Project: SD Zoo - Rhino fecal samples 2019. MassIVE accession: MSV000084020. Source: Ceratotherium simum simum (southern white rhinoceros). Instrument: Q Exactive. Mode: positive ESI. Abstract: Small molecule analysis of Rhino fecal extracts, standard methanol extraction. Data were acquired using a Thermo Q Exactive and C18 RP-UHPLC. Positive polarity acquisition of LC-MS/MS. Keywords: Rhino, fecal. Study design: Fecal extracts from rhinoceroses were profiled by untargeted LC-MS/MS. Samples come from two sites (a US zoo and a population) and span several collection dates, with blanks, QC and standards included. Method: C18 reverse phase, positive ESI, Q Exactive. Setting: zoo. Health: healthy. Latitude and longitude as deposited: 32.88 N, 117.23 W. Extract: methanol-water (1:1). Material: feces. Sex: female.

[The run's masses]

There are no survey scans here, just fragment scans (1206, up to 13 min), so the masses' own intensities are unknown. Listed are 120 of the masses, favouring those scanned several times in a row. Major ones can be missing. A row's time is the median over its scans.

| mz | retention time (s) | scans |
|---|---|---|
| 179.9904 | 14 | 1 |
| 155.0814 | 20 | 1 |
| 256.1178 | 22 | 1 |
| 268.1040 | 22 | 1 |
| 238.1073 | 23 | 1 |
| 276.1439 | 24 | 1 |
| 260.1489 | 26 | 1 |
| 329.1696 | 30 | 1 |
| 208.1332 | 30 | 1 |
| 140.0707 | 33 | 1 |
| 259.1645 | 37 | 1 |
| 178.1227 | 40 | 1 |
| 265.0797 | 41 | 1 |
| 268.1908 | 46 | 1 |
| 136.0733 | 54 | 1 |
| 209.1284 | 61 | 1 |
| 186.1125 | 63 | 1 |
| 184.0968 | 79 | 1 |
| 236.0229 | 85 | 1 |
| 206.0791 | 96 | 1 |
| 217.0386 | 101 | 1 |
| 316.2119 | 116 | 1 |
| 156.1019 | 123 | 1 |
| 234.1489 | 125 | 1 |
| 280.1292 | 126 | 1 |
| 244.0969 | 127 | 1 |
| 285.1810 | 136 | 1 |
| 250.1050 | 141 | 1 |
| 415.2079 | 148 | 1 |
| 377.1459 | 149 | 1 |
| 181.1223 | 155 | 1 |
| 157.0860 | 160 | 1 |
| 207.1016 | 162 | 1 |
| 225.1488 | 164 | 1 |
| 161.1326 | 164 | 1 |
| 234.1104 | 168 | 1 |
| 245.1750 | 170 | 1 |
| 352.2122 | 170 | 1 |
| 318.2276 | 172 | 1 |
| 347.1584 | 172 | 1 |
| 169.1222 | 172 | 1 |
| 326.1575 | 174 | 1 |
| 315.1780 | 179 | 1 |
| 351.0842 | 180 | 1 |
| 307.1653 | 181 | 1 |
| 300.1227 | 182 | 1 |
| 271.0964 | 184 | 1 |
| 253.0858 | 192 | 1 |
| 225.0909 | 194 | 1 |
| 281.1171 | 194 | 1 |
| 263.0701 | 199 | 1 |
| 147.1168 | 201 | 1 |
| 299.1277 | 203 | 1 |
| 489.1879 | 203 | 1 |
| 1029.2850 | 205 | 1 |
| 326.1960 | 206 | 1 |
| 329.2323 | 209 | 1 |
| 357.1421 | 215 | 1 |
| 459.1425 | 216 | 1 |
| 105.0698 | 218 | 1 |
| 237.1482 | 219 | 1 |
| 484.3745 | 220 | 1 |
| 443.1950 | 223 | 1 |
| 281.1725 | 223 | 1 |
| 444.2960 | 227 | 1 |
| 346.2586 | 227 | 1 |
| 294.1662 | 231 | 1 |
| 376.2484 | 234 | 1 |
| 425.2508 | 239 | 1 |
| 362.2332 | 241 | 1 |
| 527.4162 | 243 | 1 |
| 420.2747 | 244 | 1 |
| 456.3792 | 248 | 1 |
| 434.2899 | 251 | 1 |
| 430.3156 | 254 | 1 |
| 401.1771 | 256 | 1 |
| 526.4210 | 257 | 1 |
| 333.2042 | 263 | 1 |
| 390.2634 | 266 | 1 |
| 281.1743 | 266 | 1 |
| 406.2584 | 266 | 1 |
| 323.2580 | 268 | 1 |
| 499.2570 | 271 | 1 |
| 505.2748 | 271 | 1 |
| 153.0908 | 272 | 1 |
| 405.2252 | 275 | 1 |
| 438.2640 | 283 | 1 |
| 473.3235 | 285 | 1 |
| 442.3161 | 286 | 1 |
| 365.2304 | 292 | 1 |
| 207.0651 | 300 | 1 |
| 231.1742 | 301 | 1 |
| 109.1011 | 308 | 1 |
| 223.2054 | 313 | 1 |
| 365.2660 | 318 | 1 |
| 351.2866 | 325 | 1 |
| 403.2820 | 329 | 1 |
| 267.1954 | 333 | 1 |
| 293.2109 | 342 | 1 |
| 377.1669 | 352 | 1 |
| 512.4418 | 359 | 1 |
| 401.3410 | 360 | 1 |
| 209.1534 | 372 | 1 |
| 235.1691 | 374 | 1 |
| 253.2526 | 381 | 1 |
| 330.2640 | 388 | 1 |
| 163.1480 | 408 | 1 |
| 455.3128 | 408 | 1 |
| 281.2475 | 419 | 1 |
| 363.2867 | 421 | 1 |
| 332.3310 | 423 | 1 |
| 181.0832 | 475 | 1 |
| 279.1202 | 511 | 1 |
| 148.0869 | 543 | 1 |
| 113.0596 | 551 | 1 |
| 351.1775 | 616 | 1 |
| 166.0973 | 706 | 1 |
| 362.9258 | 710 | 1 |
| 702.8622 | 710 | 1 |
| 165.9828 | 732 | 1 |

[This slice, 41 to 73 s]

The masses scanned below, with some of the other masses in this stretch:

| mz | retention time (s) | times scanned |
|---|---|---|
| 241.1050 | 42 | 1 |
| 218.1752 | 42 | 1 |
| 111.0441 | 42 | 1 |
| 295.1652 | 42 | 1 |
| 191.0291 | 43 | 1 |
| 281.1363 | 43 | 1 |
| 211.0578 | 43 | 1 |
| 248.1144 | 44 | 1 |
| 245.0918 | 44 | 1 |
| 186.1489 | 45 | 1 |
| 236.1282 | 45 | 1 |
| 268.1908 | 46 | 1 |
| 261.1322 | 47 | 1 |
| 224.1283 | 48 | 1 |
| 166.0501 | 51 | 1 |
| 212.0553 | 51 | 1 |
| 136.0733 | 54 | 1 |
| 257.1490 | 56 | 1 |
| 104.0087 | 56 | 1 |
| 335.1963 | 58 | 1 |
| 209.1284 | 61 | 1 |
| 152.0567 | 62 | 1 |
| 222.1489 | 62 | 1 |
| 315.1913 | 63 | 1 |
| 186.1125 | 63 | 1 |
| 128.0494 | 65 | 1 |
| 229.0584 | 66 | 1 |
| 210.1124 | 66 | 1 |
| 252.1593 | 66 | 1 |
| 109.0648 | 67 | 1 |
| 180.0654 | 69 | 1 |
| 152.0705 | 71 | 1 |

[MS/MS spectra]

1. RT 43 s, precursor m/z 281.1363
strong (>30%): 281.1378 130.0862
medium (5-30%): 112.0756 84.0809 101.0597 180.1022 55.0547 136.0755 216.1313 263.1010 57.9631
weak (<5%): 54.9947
Low-mass fragments fit 136.0755 C8H10NO+, 130.0862 C6H12NO2+, 112.0756 C6H10NO+, 101.0597 C5H9O2+, 84.0809 C5H10N+, 55.0547 C4H7+.

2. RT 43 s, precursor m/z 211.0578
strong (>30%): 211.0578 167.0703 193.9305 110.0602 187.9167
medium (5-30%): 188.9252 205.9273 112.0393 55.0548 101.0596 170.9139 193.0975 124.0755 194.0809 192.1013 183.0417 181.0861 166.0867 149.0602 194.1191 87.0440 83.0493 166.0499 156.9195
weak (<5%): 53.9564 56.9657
Low-mass fragments fit 101.0596 C5H9O2+, 87.0440 C4H7O2+, 83.0493 C5H7O+.

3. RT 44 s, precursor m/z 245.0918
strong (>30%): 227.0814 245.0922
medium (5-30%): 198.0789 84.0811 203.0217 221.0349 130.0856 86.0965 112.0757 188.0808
Likely formula C13H12N2O3 ([M+H]+, ion C13H13N2O3+). Confidence 0.71.
Fragment ions:
  198.0789 C12H10N2O+•
  227.0814 C13H11N2O2+ (loss of H2O)
  245.0922 C13H13N2O3+ precursor

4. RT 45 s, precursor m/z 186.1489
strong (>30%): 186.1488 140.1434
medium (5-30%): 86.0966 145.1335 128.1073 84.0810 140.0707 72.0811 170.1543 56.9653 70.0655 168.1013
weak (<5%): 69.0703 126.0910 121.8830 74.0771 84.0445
Likely formula C10H19NO2 ([M+H]+, ion C10H20NO2+). Confidence 0.93. Likely class: Carboxylic acids and derivatives.
Fragment ions:
  69.0703 C5H9+
  70.0655 C4H8N+
  72.0811 C4H10N+
  84.0445 C4H6NO+
  84.0810 C5H10N+
  86.0966 C5H12N+
  126.0910 C7H12NO+ (loss of C3H8O)
  128.1073 C7H14NO+ (loss of C3H6O)
  140.1434 C9H18N+ (loss of CH2O2)
  186.1488 C10H20NO2+ precursor

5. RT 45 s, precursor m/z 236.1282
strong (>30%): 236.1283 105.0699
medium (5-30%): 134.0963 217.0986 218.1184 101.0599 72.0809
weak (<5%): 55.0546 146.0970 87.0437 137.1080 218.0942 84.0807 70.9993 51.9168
Likely formula C13H17NO3 ([M+H]+, ion C13H18NO3+). Confidence 0.71.
Fragment ions:
  55.0546 C4H7+
  72.0809 C4H10N+
  87.0437 C4H7O2+
  101.0599 C5H9O2+
  105.0699 C8H9+
  134.0963 C9H12N+
  146.0970 C10H12N+ (loss of C3H6O3)
  218.1184 C13H16NO2+ (loss of H2O)
  236.1283 C13H18NO3+ precursor

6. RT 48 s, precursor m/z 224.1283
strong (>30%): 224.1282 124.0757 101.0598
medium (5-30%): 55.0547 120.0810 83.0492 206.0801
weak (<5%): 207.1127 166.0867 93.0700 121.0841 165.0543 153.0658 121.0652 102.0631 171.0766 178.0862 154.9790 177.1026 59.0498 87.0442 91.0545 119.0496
Composition C12H18NO3+; not identified further. Confidence 0.95.
Fragment ions:
  55.0547 C4H7+
  83.0492 C5H7O+
  93.0700 C7H9+
  101.0598 C5H9O2+
  120.0810 C8H10N+
  124.0757 C7H10NO+
  165.0543 C9H9O3+ (loss of C3H9N)
  166.0867 C9H12NO2+ (loss of C3H6O)
  224.1282 C12H18NO3+ precursor

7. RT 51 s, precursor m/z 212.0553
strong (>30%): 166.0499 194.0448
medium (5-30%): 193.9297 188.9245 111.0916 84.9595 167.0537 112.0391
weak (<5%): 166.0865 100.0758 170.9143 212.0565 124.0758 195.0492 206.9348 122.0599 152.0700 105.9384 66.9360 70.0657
Likely formula C9H9NO5 ([M+H]+, ion C9H10NO5+). Confidence 0.98.
Structure candidates for C9H9NO5 [M+H]+, most likely first:
  DIMBOA, COc1ccc2c(c1)OC(O)C(=O)N2O 35%
  4-(3,5-dihydroxy-2-pyridinyl)-4-oxobutanoic acid, O=C(O)CCC(=O)c1ncc(O)cc1O 4%
  O=C(O)CNc1cc(C(=O)O)ccc1O (in silico) 3%
  other 58%
Fragment ions:
  112.0391 C5H6NO2+
  166.0499 C8H8NO3+ (loss of CH2O2)
  194.0448 C9H8NO4+ (loss of H2O)
  212.0565 C9H10NO5+ precursor

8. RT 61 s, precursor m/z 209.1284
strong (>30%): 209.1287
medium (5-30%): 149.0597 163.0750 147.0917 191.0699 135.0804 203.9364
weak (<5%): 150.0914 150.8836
Composition C11H17N2O2+; not identified further. Confidence 0.93.
Fragment ions:
  135.0804 C9H11O+ (loss of C2H6N2O)
  147.0917 C9H11N2+ (loss of C2H6O2)
  149.0597 C9H9O2+ (loss of C2H8N2)
  150.0914 C9H12NO+ (loss of C2H5NO)
  163.0750 C10H11O2+ (loss of CH6N2)
  209.1287 C11H17N2O2+ precursor

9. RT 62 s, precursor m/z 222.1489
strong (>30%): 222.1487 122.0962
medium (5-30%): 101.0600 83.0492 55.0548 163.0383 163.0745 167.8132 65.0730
Composition C13H20NO2+; not identified further. Confidence 1.00.
Structure candidates for C13H20NO2 [M]+, most likely first:
  Cc1cc(C)[n+](CCCCC(=O)O)c(C)c1 (in silico) 14%
  other 86%
Fragment ions:
  55.0548 C4H7+
  83.0492 C5H7O+
  101.0600 C5H9O2+
  122.0962 C8H12N+
  163.0745 C10H11O2+ (loss of C3H9N)
  222.1487 C13H20NO2+ precursor

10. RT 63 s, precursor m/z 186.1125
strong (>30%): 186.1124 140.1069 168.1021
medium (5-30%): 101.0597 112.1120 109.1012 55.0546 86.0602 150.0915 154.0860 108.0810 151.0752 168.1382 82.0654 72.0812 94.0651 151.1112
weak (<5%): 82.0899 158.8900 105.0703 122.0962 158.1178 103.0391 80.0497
Likely formula C9H15NO3 ([M+H]+, ion C9H16NO3+). Confidence 0.77.
Fragment ions:
  55.0546 C4H7+
  72.0812 C4H10N+
  80.0497 C5H6N+
  82.0654 C5H8N+
  86.0602 C4H8NO+
  94.0651 C6H8N+ (loss of C3H8O3)
  101.0597 C5H9O2+ (loss of C4H7NO)
  103.0391 C4H7O3+ (loss of C5H9N)
  105.0703 C8H9+
  108.0810 C7H10N+ (loss of C2H6O3)
  109.1012 C8H13+ (loss of CH3NO3)
  112.1120 C7H14N+ (loss of C2H2O3)
  122.0962 C8H12N+ (loss of CH2O2 + H2O)
  140.1069 C8H14NO+ (loss of CH2O2)
  150.0915 C9H12NO+ (loss of 2 H2O)
  151.0752 C9H11O2+ (loss of H2O + NH3)
  154.0860 C8H12NO2+ (loss of CH4O)
  158.1178 C8H16NO2+ (loss of CO)
  168.1021 C9H14NO2+ (loss of H2O)
  186.1124 C9H16NO3+ precursor

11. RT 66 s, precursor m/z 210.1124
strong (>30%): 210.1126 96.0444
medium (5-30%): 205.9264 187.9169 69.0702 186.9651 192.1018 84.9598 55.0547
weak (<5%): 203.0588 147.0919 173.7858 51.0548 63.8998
Composition C11H16NO3+; not identified further. Confidence 1.00.
Structure candidates for C11H15NO3 [M+H]+, most likely first:
  6-(4-oxo-1-pyridinyl)hexanoic acid, O=C(O)CCCCCn1ccc(=O)cc1 43%
  6-pyridin-3-yloxyhexanoic acid, O=C(O)CCCCCOc1cccnc1 9%
  other 48%
Fragment ions:
  55.0547 C4H7+
  69.0702 C5H9+
  96.0444 C5H6NO+
  192.1018 C11H14NO2+ (loss of H2O)
  210.1126 C11H16NO3+ precursor

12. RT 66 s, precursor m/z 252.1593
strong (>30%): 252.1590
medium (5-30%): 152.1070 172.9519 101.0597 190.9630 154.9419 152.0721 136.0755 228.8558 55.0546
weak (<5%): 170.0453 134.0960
Tentative composition C14H22NO3+.

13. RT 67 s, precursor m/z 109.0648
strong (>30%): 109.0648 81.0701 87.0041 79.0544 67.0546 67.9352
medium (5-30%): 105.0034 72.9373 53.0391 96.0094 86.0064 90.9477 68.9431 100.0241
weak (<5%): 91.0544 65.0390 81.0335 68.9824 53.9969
Composition C7H9O+; not identified further. Confidence 1.00.
Fragment ions:
  53.0391 C4H5+ (loss of C3H4O)
  65.0390 C5H5+ (loss of C2H4O)
  67.0546 C5H7+ (loss of C2H2O)
  79.0544 C6H7+ (loss of CH2O)
  81.0335 C5H5O+ (loss of C2H4)
  81.0701 C6H9+ (loss of CO)
  91.0544 C7H7+ (loss of H2O)
  109.0648 C7H9O+ precursor

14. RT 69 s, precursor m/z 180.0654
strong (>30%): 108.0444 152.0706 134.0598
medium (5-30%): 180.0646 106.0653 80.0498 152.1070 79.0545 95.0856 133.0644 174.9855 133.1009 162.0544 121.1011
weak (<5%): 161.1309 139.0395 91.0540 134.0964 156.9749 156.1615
Composition C9H10NO3+; not identified further. Confidence 1.00.
Structure candidates, most likely first:
  2-[2-formyl-5-(hydroxymethyl)pyrrol-1-yl]propanoic acid, CC(C(=O)O)n1c(C=O)ccc1CO as [M+H-H2O]+ (in silico) 17%
  CC1C(=O)OCc2ccc(C=O)n21 as [M+H]+ 4%
  other 79%
Fragment ions:
  79.0545 C6H7+
  80.0498 C5H6N+
  91.0540 C7H7+ (loss of C2H3NO3)
  106.0653 C7H8N+ (loss of C2H2O3)
  108.0444 C6H6NO+ (loss of C3H4O2)
  134.0598 C8H8NO+ (loss of CH2O2)
  139.0395 C7H7O3+ (loss of C2H3N)
  152.0706 C8H10NO2+ (loss of CO)
  162.0544 C9H8NO2+ (loss of H2O)
  180.0646 C9H10NO3+ precursor

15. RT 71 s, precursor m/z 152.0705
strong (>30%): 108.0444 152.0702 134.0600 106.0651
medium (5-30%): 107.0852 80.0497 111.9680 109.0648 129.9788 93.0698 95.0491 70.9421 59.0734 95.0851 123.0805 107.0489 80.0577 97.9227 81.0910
Composition C8H10NO2+; not identified further. Possibly formed in the source. Confidence 1.00.
Fragment ions:
  80.0497 C5H6N+ (loss of C3H4O2)
  93.0698 C7H9+ (loss of CHNO2)
  95.0491 C6H7O+ (loss of C2H3NO)
  106.0651 C7H8N+ (loss of CH2O2)
  107.0489 C7H7O+ (loss of CH3NO)
  108.0444 C6H6NO+ (loss of C2H4O)
  109.0648 C7H9O+ (loss of HNCO)
  134.0600 C8H8NO+ (loss of H2O)
  152.0702 C8H10NO2+ precursor

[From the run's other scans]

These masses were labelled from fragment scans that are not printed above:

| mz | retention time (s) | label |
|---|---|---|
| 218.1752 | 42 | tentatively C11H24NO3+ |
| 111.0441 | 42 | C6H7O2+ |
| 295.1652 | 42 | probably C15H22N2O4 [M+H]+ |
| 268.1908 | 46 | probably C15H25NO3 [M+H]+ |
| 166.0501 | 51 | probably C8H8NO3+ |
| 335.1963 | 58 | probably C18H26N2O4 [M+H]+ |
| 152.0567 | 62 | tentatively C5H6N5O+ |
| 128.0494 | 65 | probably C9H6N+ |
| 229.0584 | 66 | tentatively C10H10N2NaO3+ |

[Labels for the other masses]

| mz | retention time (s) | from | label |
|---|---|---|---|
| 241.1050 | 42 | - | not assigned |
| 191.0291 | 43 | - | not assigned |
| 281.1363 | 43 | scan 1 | not assigned |
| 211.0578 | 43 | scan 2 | not assigned |
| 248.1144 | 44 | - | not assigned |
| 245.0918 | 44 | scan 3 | probably C13H12N2O3 [M+H]+ |
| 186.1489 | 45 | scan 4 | probably C10H19NO2 [M+H]+ |
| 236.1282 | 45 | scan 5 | probably C13H17NO3 [M+H]+ |
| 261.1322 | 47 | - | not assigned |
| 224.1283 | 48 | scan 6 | C12H18NO3+ |
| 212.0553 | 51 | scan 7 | probably C9H9NO5 [M+H]+ |
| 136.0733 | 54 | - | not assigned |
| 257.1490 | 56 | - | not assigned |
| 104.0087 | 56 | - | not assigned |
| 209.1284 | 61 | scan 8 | C11H17N2O2+ |
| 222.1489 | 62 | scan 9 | C13H20NO2+ |
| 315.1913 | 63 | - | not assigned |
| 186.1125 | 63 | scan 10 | probably C9H15NO3 [M+H]+ |
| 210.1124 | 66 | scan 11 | C11H16NO3+ |
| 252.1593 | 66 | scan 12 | tentatively C14H22NO3+ |
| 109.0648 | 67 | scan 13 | C7H9O+ |
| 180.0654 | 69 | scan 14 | C9H10NO3+ |
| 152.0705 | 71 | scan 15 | C8H10NO2+ |